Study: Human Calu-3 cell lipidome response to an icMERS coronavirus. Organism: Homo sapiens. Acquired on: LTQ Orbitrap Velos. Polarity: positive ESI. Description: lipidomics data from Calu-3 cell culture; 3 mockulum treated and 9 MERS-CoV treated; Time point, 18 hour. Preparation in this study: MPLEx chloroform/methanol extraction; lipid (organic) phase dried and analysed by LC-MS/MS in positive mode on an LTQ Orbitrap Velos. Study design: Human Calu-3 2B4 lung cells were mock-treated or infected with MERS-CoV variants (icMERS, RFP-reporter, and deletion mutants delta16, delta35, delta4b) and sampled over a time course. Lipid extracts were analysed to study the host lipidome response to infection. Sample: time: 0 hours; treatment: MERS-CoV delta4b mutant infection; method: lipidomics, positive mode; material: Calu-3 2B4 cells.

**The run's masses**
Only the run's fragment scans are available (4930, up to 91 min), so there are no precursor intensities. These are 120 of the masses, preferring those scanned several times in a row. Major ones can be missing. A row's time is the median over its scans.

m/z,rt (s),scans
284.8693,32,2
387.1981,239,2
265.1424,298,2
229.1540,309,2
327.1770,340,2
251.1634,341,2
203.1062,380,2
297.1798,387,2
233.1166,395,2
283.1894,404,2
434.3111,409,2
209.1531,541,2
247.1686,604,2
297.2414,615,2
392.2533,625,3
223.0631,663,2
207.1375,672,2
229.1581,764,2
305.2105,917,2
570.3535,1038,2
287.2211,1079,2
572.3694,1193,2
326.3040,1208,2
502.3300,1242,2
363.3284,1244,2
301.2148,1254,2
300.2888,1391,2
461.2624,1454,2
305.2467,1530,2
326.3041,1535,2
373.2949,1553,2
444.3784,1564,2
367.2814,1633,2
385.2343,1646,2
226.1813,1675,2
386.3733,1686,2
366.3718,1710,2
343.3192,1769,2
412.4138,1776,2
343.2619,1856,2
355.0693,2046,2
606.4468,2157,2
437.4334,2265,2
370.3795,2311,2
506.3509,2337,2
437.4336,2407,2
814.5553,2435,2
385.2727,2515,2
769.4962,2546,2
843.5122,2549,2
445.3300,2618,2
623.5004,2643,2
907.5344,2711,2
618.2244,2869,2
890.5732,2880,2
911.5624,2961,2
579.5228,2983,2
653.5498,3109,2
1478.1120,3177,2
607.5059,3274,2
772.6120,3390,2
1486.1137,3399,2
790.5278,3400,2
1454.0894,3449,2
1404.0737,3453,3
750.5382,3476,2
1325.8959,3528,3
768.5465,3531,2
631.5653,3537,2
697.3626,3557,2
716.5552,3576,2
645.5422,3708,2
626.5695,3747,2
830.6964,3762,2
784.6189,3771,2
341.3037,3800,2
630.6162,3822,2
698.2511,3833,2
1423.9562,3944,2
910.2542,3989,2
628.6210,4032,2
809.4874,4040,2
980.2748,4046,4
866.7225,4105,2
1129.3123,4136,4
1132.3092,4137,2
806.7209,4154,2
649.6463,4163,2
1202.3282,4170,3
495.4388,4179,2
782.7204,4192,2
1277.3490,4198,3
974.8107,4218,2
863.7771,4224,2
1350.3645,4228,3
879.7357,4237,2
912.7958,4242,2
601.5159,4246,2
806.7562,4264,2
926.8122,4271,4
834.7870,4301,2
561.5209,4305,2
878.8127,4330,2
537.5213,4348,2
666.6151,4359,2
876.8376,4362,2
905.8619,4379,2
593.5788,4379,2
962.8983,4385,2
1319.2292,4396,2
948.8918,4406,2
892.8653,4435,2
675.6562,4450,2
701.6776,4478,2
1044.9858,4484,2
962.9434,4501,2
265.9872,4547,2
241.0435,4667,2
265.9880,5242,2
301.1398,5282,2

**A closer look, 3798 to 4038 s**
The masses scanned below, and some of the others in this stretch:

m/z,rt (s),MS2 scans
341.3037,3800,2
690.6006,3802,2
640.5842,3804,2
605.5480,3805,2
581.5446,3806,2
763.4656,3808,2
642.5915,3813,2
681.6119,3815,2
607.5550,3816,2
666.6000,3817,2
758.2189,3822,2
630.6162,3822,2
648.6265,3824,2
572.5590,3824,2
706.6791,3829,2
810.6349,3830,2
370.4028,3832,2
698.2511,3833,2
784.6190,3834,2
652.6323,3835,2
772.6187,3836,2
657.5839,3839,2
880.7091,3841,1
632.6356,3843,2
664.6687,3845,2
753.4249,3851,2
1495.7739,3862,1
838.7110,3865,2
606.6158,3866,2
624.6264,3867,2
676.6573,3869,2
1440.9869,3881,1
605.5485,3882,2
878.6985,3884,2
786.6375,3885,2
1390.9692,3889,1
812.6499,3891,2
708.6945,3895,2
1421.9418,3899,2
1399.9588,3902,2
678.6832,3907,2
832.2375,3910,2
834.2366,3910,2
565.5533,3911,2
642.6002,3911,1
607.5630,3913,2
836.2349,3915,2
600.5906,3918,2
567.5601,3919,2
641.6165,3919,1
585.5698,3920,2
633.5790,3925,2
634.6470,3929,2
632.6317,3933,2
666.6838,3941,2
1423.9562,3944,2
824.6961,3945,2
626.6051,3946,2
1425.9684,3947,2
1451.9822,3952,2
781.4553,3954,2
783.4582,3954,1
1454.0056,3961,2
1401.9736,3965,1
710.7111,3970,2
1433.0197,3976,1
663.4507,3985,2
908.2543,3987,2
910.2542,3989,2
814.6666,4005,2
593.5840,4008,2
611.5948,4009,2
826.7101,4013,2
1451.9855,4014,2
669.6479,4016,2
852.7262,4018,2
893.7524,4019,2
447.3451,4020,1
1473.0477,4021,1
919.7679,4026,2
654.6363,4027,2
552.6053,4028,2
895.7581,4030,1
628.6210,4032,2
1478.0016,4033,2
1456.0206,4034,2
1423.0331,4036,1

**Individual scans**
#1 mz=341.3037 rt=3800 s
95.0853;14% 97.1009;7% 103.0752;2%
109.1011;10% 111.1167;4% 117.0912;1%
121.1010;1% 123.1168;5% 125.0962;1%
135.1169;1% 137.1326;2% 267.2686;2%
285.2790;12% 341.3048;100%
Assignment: Assigned product ions: 285.2790 C18H37O2+, 109.1011 C8H13+, 95.0853 C7H11+. Ion formula C21H41O3+; adduct and structure open. Class: Glycerolipids.

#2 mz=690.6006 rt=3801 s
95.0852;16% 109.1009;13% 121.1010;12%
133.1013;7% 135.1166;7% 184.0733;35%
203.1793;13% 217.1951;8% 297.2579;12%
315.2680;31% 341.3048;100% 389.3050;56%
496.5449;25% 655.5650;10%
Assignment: Fragments: 496.5449 C33H70NO+, 389.3050 C25H41O3+, 341.3048 C21H41O3+, 315.2680 C22H35O+, 203.1793 C15H23+, 95.0852 C7H11+. Precursor ion composition C43H80NO5+; no structure assigned.

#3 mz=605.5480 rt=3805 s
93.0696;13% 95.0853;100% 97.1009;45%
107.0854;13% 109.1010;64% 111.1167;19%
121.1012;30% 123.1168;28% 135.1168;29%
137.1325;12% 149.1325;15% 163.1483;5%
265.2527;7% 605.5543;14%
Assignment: Assigned ions: 135.1168 C10H15+, 123.1168 C9H15+, 121.1012 C9H13+, 109.1010 C8H13+, 97.1009 C7H13+, 95.0853 C7H11+. Ion C39H73O4+, likely [M+H-H2O]+ of C39H74O5; structure open. Class: Glycerolipids.

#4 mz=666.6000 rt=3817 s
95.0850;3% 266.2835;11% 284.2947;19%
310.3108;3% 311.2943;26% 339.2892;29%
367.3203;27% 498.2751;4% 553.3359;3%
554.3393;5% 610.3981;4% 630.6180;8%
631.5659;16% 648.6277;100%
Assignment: Assigned product ions: 367.3203 C23H43O3+, 339.2892 C21H39O3+, 311.2943 C20H39O2+. DG 18:1_20:1, C41H76O5, [M+NH4]+; diacylglycerol by its class-specific fragments. Chain lengths come from the fragments; sn-positions and double-bond positions are open.

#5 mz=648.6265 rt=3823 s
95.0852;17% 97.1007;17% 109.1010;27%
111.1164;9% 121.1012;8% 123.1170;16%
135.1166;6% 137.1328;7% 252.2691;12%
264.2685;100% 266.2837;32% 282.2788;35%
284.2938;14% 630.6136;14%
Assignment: Lipid: Cer 18:1;O2/24:1 (C42H81NO3, [M+H]+). Double-bond positions are not determined.

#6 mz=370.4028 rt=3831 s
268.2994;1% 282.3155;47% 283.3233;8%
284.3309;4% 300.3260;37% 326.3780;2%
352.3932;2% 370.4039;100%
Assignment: Fragments: 300.3260 C19H42NO+, 284.3309 C19H42N+, 282.3155 C19H40N+. Ion formula C24H52NO+; adduct and structure open. Class: Organonitrogen compounds.

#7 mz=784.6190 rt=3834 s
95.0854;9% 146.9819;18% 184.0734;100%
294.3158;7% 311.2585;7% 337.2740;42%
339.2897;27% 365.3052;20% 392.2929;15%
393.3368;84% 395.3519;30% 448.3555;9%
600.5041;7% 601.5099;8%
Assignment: Peaks explained: 395.3519 C25H47O3+, 393.3368 C25H45O3+, 365.3052 C23H41O3+, 339.2897 C21H39O3+, 337.2740 C21H37O3+, 184.0734 C5H15NO4P+. Ion formula C45H87NO7P+; adduct and structure open. Class: Glycerophospholipids.

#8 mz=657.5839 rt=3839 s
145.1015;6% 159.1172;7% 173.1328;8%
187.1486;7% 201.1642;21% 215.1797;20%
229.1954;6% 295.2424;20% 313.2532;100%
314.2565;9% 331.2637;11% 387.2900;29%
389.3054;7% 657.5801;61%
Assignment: Small ions: 173.1328 C13H17+, 159.1172 C12H15+, 145.1015 C11H13+.

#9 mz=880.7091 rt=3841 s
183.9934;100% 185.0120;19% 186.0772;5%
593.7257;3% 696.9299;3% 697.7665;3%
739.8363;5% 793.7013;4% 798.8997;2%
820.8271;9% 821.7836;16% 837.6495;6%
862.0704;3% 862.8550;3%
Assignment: Ion formula probably C52H99NO7P+. This scan alone may not settle the call.

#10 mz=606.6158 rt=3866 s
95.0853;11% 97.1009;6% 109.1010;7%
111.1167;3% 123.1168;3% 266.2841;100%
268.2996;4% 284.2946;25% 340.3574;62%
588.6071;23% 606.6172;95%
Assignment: Peaks explained: 340.3574 C22H46NO+, 266.2841 C18H36N+. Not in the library, but it fragments like Cer 40:1;O2 offset by -15.9949 = -O. Likely C40H79NO2, observed as [M+H]+. The formula is firmer than the structure.

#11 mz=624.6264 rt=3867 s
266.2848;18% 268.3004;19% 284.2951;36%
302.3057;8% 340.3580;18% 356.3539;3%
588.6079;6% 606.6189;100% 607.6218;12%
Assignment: The precursor loses H2O (water) to 606.6189. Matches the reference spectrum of Cer 40:0;O2: C40H81NO3, ion [M+H]+. Sum composition; the individual chains are not resolved. Belongs to ceramide.

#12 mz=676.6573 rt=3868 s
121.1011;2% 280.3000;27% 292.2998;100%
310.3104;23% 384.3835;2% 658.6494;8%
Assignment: Fragments: 310.3104 C20H40NO+, 292.2998 C20H38N+, 280.3000 C19H38N+. Ion C44H86NO3+, likely [M+H]+ of C44H85NO3; structure open. Class: Sphingolipids.

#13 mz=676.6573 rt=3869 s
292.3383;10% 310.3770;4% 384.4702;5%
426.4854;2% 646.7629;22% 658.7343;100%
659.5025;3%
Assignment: Ion formula C44H86NO3+; adduct and structure open. This scan alone may not settle the call. Much of the strong signal is not assigned to this ion.

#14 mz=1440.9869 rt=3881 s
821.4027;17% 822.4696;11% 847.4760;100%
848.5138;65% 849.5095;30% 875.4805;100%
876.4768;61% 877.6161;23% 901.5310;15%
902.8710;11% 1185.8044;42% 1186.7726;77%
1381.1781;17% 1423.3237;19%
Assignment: Ion formula probably C79H144NO17P2+. Much of the strong signal is not assigned to this ion.

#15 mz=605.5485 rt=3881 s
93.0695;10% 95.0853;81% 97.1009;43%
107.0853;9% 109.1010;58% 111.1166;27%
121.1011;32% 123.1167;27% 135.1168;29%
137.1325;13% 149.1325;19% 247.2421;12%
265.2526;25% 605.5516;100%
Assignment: Ion C39H73O4+, likely [M+H-H2O]+ of C39H74O5; structure open. Class: Glycerolipids.

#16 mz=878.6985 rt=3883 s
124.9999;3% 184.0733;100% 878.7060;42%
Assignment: Ion C52H97NO7P+, likely [M+H]+ of C52H96NO7P; structure open. Class: Glycerophospholipids.

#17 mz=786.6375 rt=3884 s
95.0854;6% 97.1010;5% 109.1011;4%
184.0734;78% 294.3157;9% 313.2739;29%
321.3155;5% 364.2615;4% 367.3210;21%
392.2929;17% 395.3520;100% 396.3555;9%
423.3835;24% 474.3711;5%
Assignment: Assigned product ions: 423.3835 C27H51O3+, 395.3520 C25H47O3+, 367.3210 C23H43O3+, 313.2739 C19H37O3+, 294.3157 C20H40N+, 184.0734 C5H15NO4P+. Ion formula C45H89NO7P+; adduct and structure open. Class: Glycerophospholipids.

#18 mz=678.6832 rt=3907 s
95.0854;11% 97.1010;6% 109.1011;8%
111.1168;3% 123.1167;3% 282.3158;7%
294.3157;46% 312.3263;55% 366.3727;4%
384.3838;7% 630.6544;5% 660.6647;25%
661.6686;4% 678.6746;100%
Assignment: Small ions: 123.1167 C9H15+, 111.1168 C8H15+, 109.1011 C8H13+, 97.1010 C7H13+, 95.0854 C7H11+.

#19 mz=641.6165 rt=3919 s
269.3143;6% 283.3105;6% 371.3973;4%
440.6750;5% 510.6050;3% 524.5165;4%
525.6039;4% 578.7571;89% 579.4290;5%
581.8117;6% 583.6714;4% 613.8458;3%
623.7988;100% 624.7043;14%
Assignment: Reads as inorganic or metal-containing ion.

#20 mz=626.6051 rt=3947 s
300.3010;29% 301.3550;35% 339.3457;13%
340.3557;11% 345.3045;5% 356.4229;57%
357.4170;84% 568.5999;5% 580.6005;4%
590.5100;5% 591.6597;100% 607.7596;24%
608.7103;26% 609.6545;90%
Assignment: Ion formula probably C39H80NO4+.

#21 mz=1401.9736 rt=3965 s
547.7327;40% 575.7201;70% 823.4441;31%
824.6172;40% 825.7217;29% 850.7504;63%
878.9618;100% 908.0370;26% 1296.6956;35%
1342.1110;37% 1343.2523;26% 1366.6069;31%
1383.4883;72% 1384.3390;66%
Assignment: Ion formula probably C77H143O17P2+. Another ion of the same compound would help confirm this. Much of the strong signal is not assigned to this ion.

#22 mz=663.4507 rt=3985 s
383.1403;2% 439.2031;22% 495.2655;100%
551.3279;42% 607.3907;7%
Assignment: Peaks explained: 551.3279 C34H48O4P+, 495.2655 C30H40O4P+. Tris(2,4-di-tert-butylphenyl)phosphate, C42H63O4P, [M+H]+, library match (level 2). SMILES CC(C)(C)c1ccc(OP(=O)(Oc2ccc(C(C)(C)C)cc2C(C)(C)C)Oc2ccc(C(C)(C)C)cc2C(C)(C)C)c(C(C)(C)C)c1 No standard was run, so an isomer is possible. (Organic acids and derivatives > Organic phosphoric acids and derivatives)

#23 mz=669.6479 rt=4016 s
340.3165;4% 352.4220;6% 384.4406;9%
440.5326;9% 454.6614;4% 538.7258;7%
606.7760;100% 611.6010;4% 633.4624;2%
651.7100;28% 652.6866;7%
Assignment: Reads as inorganic or metal-containing ion.

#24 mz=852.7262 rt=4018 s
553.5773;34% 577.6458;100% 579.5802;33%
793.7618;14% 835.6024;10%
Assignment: Ion formula probably C51H98NO8+. This scan alone may not settle the call.

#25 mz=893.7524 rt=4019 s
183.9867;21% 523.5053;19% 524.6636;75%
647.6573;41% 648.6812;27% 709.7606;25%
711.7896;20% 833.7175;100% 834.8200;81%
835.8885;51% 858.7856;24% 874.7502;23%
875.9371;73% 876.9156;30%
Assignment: Ion formula probably C53H101N2O8+. Another ion of the same compound would help confirm this.

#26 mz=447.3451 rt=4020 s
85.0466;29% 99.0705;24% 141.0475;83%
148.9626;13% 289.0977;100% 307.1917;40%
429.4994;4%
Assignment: Ion formula probably C28H47O4+. This scan alone may not settle the call. Much of the strong signal is not assigned to this ion.

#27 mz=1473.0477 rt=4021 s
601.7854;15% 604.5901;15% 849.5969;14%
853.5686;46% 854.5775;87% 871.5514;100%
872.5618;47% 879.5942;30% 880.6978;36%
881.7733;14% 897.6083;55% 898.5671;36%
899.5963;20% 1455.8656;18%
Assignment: Ion formula probably C81H152NO17P2+. This scan alone may not settle the call. Much of the strong signal is not assigned to this ion.

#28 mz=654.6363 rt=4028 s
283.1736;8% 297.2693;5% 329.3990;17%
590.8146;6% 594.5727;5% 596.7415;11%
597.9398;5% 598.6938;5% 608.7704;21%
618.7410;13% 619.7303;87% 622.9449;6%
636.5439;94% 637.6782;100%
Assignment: Reads as inorganic or metal-containing ion.

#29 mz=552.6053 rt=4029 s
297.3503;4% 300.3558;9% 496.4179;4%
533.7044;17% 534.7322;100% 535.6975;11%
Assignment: Reads as inorganic or metal-containing ion.

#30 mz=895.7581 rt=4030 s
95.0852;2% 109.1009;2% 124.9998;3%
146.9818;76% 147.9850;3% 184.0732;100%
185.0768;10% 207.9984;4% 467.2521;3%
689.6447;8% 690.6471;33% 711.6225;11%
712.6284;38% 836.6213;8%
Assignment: Lipid SM 48:3;O2 (C53H103N2O6P, [M+H]+); chains and positions are not fixed.

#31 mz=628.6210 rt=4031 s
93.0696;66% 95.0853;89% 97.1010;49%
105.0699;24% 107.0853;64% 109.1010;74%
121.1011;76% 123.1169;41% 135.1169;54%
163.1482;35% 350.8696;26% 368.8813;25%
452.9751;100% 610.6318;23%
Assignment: Ion formula probably C39H82NO4+. This scan alone may not settle the call.

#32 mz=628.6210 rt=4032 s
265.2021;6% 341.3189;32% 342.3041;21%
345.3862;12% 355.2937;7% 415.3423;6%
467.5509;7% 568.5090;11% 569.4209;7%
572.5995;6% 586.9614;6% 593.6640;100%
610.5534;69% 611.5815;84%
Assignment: Ion formula probably C39H82NO4+. This scan alone may not settle the call.

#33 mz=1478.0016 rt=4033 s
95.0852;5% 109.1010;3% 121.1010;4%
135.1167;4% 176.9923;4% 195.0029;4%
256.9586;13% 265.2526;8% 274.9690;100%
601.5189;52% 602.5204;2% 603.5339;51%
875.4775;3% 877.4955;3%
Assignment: Tentatively the lipid CL 72:5 (C81H148O17P2, [M+Na]+).

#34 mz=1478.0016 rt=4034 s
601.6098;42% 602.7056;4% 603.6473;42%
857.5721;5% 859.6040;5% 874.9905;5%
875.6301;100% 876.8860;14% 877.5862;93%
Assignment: Ion formula probably C81H148NaO17P2+. This scan alone may not settle the call. Much of the strong signal is not assigned to this ion.

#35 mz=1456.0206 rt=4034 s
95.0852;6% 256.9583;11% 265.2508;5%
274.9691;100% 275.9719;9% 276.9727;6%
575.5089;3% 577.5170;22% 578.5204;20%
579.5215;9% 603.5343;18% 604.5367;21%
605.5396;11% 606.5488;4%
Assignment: Comes out with scan 33, and the two masses fit one molecule, C81H148O17P2, as [M+Na]+ there and [M+H]+ here. So this ion is probably C81H149O17P2+.

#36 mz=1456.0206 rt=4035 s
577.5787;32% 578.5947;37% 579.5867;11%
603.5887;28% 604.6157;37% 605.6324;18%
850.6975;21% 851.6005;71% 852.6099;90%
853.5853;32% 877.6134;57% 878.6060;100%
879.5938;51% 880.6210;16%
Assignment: Appears at about the same time as scan 33, and together they fit one molecule, C81H148O17P2, as [M+Na]+ there and [M+H]+ here. So this ion is probably C81H149O17P2+.

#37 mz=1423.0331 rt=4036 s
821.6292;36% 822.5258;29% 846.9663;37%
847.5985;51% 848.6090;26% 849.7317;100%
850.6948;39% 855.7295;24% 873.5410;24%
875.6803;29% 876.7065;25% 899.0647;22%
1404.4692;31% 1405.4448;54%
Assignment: Ion formula probably C77H150NO17P2+. Much of the strong signal is not assigned to this ion.

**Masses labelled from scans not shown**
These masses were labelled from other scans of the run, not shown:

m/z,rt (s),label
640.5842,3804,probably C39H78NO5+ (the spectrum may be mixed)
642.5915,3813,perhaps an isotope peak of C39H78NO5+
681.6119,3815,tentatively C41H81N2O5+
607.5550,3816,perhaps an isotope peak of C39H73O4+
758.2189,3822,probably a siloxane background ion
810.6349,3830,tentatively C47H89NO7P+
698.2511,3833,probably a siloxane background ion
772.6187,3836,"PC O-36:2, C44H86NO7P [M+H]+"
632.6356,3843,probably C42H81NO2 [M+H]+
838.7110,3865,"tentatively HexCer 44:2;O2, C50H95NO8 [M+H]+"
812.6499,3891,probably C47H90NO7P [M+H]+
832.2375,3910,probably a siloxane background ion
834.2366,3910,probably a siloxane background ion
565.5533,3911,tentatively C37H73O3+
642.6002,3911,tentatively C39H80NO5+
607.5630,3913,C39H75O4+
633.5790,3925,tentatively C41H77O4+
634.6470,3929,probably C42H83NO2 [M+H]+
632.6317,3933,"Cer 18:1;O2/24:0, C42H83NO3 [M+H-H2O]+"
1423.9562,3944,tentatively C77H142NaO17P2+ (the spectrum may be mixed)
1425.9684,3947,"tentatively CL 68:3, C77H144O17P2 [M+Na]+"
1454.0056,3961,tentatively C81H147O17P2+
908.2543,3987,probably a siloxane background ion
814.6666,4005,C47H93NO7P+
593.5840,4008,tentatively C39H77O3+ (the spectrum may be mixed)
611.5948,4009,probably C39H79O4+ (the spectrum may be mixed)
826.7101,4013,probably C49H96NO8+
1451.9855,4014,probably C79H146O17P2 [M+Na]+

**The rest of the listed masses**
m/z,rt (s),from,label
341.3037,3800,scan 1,C21H41O3+
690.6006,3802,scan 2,C43H80NO5+
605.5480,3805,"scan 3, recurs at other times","probably C39H74O5 [M+H-H2O]+ (perhaps background, or a peak's tail)"
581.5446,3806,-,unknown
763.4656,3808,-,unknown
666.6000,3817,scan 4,"DG 18:1_20:1, C41H76O5 [M+NH4]+"
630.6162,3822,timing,probably [M+H-H2O]+ of the molecule that gives 648.6265 (Cer 18:1;O2/24:1)
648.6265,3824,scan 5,"Cer 18:1;O2/24:1, C42H81NO3 [M+H]+"
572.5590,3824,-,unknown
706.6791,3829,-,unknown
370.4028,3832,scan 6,C24H52NO+
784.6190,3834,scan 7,C45H87NO7P+
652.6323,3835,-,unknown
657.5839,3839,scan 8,unknown
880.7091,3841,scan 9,tentatively C52H99NO7P+
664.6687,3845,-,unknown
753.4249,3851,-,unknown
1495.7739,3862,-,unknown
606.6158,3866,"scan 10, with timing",probably [M+H-H2O]+ of the molecule that gives 624.6264 (putatively Cer 40:0;O2)
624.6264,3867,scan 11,"putatively Cer 40:0;O2, C40H81NO3 [M+H]+"
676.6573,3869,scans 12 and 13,probably C44H85NO3 [M+H]+
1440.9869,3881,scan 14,tentatively C79H144NO17P2+ (the spectrum may be mixed)
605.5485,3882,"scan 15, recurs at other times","probably C39H74O5 [M+H-H2O]+ (perhaps background, or a peak's tail)"
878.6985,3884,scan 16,probably C52H96NO7P [M+H]+
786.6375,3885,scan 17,C45H89NO7P+
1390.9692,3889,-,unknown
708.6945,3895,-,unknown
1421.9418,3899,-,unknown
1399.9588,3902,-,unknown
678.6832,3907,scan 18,unknown
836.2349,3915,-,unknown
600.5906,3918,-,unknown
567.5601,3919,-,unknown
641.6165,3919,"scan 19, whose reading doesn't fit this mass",unknown
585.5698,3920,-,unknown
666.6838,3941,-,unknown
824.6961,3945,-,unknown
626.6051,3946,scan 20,tentatively C39H80NO4+
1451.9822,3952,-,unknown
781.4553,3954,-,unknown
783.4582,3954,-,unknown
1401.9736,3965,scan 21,tentatively C77H143O17P2+ (the spectrum may be mixed)
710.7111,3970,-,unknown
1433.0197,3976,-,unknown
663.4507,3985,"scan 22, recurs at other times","putatively Tris(2,4-di-tert-butylphenyl)phosphate, C42H63O4P [M+H]+, usually a lab contaminant (perhaps background, or a peak's tail)"
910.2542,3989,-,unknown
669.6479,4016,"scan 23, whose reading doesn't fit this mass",unknown
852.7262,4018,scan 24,tentatively C51H98NO8+
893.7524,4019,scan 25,tentatively C53H101N2O8+
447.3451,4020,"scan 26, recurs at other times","tentatively C28H47O4+ (the spectrum may be mixed) (perhaps background, or a peak's tail)"
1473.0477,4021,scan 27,tentatively C81H152NO17P2+ (the spectrum may be mixed)
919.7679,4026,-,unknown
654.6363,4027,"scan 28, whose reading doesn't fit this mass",unknown
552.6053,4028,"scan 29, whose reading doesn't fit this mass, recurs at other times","unknown (perhaps background, or a peak's tail)"
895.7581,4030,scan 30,"likely SM 48:3;O2, C53H103N2O6P [M+H]+"
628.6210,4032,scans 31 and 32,tentatively C39H82NO4+
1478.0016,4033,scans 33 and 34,"tentatively CL 72:5, C81H148O17P2 [M+Na]+"
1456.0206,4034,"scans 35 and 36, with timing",probably [M+H]+ of the molecule that gives 1478.0016 (tentatively CL 72:5)
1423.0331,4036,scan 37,tentatively C77H150NO17P2+ (the spectrum may be mixed)

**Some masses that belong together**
- At 3824 s, 2 masses probably come from one molecule, Cer 18:1;O2/24:1 (C42H81NO3): 648.6265 [M+H]+ and 630.6162 [M+H-H2O]+.
- At 3867 s, 2 masses probably come from one molecule, putatively Cer 40:0;O2 (C40H81NO3): 624.6264 [M+H]+ and 606.6158 [M+H-H2O]+.
- At 4033 s, 2 masses probably come from one molecule, tentatively CL 72:5 (C81H148O17P2): 1478.0016 [M+Na]+ and 1456.0206 [M+H]+.